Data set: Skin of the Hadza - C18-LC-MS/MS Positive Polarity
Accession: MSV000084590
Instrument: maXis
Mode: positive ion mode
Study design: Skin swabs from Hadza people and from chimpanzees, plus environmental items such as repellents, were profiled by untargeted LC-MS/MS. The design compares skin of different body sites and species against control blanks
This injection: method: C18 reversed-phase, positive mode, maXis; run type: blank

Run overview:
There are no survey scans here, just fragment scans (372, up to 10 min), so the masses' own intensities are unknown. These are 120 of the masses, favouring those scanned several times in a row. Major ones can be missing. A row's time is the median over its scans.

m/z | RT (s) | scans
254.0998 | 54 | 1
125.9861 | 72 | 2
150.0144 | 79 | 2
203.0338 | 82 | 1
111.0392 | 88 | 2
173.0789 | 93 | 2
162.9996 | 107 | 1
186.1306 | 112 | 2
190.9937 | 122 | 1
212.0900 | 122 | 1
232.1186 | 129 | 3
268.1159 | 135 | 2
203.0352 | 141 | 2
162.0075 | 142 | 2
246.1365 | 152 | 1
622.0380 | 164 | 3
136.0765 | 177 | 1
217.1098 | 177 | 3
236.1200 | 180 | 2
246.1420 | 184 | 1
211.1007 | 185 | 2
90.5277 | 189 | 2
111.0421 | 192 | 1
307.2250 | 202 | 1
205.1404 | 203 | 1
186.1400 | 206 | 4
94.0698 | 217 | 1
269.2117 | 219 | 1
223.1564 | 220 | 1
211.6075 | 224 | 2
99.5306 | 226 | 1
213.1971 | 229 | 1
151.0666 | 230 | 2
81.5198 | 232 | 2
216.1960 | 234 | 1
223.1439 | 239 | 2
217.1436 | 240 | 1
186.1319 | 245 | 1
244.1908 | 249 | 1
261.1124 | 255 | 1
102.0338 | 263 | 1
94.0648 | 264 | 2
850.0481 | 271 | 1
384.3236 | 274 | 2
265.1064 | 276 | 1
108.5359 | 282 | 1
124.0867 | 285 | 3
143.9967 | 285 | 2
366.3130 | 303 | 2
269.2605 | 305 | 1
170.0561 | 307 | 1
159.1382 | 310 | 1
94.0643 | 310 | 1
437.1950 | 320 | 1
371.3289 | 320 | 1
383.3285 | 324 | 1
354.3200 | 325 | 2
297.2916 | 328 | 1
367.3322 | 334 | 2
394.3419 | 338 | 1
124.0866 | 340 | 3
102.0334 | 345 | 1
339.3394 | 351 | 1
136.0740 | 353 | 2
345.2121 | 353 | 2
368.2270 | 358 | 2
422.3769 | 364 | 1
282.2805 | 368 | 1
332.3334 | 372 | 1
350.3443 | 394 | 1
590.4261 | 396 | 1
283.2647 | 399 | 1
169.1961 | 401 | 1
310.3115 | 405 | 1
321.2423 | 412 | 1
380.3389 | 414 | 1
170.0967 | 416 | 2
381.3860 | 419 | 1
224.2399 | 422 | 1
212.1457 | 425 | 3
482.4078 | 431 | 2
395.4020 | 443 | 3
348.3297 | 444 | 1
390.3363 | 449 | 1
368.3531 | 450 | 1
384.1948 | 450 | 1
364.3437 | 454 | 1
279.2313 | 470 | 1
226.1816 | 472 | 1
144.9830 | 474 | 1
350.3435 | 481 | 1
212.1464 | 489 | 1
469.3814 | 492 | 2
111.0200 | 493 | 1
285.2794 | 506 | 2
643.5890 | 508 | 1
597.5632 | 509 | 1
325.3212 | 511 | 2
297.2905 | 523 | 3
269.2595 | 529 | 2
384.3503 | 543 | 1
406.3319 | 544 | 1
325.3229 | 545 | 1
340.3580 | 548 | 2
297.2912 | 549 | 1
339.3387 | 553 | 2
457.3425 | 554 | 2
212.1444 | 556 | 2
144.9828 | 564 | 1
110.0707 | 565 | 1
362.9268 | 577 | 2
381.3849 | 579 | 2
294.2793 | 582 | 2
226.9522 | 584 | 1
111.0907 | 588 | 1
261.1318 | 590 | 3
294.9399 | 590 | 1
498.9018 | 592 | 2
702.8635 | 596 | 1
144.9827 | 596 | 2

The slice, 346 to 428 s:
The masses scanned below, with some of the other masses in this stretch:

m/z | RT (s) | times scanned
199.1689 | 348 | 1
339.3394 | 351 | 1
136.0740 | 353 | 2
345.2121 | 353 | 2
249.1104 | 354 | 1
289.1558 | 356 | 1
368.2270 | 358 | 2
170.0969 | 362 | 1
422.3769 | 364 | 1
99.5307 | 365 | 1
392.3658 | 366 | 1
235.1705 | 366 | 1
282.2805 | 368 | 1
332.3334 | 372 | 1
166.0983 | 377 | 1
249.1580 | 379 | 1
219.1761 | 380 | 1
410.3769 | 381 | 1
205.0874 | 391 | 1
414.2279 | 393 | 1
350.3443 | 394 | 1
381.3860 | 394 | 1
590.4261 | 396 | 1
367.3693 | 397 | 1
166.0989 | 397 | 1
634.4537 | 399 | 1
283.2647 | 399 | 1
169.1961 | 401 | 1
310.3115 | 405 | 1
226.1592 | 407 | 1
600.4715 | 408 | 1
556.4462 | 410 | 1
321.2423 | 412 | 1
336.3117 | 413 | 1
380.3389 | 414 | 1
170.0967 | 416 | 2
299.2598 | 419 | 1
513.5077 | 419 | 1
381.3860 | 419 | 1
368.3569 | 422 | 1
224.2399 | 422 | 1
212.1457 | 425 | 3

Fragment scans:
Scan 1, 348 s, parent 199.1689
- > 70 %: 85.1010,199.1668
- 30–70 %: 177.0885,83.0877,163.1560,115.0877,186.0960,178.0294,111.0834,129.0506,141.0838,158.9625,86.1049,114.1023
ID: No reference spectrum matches. No formula scored well. Small ions: 85.1010 C6H13+.

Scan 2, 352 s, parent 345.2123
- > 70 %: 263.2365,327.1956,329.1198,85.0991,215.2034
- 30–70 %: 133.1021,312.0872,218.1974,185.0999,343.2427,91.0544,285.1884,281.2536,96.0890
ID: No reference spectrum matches. No formula scored well. Small ions: 133.1021 C10H13+, 91.0544 C7H7+.

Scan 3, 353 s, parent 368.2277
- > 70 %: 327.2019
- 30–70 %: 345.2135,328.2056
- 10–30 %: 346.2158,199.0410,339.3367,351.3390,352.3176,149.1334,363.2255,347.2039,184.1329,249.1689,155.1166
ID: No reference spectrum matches. No formula scored well. Small ions: 149.1334 C11H17+.

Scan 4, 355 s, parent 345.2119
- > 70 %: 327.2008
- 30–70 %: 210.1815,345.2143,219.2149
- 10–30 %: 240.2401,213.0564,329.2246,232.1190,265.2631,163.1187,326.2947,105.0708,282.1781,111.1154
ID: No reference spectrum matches. No formula scored well. Mass differences fit H2O to 327.2008. Small ions: 105.0708 C8H9+.

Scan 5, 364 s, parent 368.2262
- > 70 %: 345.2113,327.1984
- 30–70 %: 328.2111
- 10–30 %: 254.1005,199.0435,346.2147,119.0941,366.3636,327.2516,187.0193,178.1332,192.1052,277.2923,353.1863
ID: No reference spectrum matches. No formula scored well.

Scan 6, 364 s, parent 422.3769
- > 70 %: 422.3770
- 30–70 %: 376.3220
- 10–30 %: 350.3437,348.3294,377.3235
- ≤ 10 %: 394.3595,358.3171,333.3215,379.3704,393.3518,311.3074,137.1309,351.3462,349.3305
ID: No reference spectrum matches. Candidate ion formulas, none certain: C25H48N3O2+, score 0.54. If right, neutral C25H47N3O2, [M+H]+. Under C25H48N3O2+: assigned product ions: 393.3518 C24H45N2O2+, 379.3704 C24H47N2O+, 376.3220 C24H42NO2+, 350.3437 C23H44NO+, 348.3294 C23H42NO+, 311.3074 C19H39N2O+. Mass differences fit HNCO to 379.3704.

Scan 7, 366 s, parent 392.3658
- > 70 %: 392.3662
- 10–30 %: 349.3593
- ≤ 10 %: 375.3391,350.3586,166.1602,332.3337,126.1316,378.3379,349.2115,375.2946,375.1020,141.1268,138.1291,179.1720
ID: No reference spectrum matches. Candidate ion formulas, none certain: C24H46N3O+, score 0.87. If right, neutral C24H45N3O, [M+H]+. Under C24H46N3O+: fragments: 375.3391 C24H43N2O+, 349.3593 C23H45N2+, 332.3337 C23H42N+, 166.1602 C11H20N+, 141.1268 C9H17O+, 138.1291 C9H16N+. Mass differences fit NH3 to 375.3391, HNCO to 349.3593.

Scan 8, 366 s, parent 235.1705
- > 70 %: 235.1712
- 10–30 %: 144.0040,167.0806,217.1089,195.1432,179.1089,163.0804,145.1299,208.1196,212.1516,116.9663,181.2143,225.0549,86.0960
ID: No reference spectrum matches. No formula scored well. Mass differences fit C4H8 to 179.1089.

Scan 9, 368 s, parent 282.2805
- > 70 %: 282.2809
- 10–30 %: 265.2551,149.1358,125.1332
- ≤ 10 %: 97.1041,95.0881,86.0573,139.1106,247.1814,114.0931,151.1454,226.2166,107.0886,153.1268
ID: Composition C18H36NO+; not identified further.

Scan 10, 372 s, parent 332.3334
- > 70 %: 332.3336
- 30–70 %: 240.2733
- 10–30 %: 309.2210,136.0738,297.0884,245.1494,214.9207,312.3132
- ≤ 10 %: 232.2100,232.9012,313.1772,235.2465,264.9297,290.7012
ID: Tentative composition C23H42N+.

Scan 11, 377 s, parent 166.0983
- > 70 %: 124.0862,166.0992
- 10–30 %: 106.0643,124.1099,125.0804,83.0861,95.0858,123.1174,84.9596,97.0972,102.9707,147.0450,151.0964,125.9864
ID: Likely formula C8H11N3O ([M+H]+, ion C8H12N3O+). This scan alone may not settle the call.
Peaks:
83.0861 = C6H11+ loss of C2HN3O
95.0858 = C7H11+ loss of CHN3O
106.0643 = C7H8N+ loss of CH4N2O
124.0862 = C6H10N3+ loss of C2H2O
166.0992 = C8H12N3O+ precursor

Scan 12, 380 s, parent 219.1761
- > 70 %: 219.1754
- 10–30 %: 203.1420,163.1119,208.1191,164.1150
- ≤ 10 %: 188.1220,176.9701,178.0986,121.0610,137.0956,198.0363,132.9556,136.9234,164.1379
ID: Likely formula C15H22O ([M+H]+, ion C15H23O+).

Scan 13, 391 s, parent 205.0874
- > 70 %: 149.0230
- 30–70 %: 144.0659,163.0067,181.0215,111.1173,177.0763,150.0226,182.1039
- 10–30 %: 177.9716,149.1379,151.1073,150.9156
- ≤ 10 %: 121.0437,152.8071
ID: Tentative composition C12H13O3+. Possibly formed in the source. Much of the strong signal is not assigned to this ion.

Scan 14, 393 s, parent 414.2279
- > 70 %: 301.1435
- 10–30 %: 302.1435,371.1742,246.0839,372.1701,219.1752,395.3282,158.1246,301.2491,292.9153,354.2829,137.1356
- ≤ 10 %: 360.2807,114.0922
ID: Tentative composition C24H32NO5+.
Peaks:
114.0922 = C6H12NO+
219.1752 = C15H23O+
301.1435 = C18H21O4+

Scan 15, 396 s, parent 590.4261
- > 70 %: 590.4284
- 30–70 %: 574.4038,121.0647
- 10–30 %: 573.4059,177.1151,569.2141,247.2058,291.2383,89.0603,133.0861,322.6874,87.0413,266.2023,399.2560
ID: Tentative composition C31H60NO9+.

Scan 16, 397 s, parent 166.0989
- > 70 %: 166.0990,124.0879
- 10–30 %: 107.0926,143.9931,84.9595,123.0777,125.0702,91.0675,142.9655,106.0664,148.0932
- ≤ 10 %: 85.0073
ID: Likely formula C8H11N3O ([M+H]+, ion C8H12N3O+). This scan alone may not settle the call.
Peaks:
106.0664 = C7H8N+ loss of CH4N2O
124.0879 = C6H10N3+ loss of C2H2O
125.0702 = C6H9N2O+ loss of C2H3N
166.0990 = C8H12N3O+ precursor

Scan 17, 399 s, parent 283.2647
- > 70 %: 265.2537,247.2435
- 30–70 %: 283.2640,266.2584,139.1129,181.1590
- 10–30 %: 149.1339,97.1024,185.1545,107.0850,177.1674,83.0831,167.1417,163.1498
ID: Composition C18H35O2+; not identified further.
Peaks:
97.1024 = C7H13+
107.0850 = C8H11+
139.1129 = C9H15O+
149.1339 = C11H17+
181.1590 = C12H21O+
185.1545 = C11H21O2+ loss of C7H14
247.2435 = C18H31+ loss of 2 H2O
265.2537 = C18H33O+ loss of H2O

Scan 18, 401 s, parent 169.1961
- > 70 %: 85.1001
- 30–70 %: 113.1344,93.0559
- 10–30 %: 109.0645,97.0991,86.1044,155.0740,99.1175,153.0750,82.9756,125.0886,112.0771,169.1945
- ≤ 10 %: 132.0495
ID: Tentative composition C12H25+. Much of the strong signal is not assigned to this ion.

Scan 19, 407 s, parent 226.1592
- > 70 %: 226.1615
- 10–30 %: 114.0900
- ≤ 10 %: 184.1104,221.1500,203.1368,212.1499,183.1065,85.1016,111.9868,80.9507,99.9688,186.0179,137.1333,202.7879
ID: Tentative composition C16H20N+. This scan alone may not settle the call.

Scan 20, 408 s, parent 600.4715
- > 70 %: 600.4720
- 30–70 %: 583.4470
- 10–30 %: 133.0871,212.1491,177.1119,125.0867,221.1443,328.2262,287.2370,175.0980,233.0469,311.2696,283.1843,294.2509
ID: Tentative composition C30H66NO10+. This spectrum alone may not be enough to confirm it.

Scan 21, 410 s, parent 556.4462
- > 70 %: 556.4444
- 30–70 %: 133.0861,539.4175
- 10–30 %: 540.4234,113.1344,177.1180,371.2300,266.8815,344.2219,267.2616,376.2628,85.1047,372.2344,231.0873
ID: Likely formula C28H58O9 ([M+NH4]+, ion C28H62NO9+).

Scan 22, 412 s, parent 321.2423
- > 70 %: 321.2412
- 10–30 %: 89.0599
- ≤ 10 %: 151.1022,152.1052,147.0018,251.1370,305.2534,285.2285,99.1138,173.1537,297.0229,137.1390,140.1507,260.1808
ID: Tentative composition C18H34NaO3+. Another ion of the same compound would help confirm this.

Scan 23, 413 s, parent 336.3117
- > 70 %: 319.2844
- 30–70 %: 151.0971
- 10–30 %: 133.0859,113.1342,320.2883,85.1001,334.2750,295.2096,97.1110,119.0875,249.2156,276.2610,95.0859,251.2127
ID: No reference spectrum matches. No formula scored well. Mass differences fit NH3 to 319.2844. Small ions: 113.1342 C8H17+, 95.0859 C7H11+, 85.1001 C6H13+.

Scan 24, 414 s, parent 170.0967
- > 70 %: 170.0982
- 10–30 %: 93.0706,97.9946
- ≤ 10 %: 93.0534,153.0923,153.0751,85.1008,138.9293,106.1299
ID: Tentative composition C12H12N+. This scan alone may not settle the call.

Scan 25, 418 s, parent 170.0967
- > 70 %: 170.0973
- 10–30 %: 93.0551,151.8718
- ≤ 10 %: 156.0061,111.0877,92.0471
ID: Tentative composition C12H12N+.

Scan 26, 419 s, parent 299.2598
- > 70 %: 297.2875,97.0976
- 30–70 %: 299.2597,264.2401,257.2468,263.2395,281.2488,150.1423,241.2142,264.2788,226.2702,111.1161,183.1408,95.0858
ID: Tentative composition C18H35O3+. Much of the strong signal is not assigned to this ion.

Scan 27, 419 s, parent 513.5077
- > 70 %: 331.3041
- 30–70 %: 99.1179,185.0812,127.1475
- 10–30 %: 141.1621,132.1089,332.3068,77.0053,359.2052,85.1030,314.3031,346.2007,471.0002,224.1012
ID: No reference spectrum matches. No formula scored well. Small ions: 127.1475 C9H19+, 99.1179 C7H15+.

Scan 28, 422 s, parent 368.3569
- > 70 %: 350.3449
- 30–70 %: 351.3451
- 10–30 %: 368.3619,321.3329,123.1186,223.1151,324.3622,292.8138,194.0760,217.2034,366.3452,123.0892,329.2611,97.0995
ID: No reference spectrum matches. No formula scored well. Mass differences fit H2O to 350.3449. Small ions: 123.1186 C9H15+.

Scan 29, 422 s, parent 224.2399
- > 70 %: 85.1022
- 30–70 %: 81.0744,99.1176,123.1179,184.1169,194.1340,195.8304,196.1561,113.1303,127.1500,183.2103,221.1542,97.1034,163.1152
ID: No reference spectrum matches. No formula scored well. Small ions: 123.1179 C9H15+, 99.1176 C7H15+, 85.1022 C6H13+.

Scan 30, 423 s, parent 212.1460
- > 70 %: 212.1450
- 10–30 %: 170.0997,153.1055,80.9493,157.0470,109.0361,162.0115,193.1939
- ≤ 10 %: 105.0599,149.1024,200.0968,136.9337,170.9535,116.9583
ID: Tentative composition C15H18N+. This scan alone may not settle the call.

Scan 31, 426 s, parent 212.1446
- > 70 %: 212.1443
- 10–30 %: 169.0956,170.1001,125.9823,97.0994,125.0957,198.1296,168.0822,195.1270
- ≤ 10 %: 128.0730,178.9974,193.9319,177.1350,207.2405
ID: Tentative composition C15H18N+. This scan alone may not settle the call.

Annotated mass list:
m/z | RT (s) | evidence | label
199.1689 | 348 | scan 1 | not assigned
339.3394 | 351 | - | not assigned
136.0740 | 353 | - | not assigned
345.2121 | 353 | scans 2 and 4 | not assigned
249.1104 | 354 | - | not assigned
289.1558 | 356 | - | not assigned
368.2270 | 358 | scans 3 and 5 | not assigned
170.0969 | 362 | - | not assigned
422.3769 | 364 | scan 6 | not assigned
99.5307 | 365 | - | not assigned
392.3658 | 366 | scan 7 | not assigned
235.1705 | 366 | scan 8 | not assigned
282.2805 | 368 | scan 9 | probably C18H36NO+
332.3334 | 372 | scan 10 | tentatively C23H42N+
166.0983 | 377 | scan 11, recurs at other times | probably C8H11N3O [M+H]+ (perhaps background, or a peak's tail)
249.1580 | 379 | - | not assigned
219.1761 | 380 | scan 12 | probably C15H22O [M+H]+
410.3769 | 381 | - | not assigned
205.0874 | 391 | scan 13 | tentatively C12H13O3+ (the spectrum may be mixed)
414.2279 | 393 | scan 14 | tentatively C24H32NO5+
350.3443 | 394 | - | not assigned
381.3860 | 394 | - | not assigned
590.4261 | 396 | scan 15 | tentatively C31H60NO9+
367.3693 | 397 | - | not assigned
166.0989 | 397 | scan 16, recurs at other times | probably C8H11N3O [M+H]+ (perhaps background, or a peak's tail)
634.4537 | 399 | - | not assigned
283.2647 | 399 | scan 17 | C18H35O2+
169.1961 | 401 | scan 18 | tentatively C12H25+ (the spectrum may be mixed)
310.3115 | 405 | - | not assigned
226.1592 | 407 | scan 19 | tentatively C16H20N+
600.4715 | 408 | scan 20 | tentatively C30H66NO10+
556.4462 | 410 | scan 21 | probably C28H58O9 [M+NH4]+
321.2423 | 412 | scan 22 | tentatively C18H34NaO3+
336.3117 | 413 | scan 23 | not assigned
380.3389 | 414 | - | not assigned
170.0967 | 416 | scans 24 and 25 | tentatively C12H12N+
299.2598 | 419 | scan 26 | tentatively C18H35O3+ (the spectrum may be mixed)
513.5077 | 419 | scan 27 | not assigned
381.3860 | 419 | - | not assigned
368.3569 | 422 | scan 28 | not assigned
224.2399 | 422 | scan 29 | not assigned
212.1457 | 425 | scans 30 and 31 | tentatively C15H18N+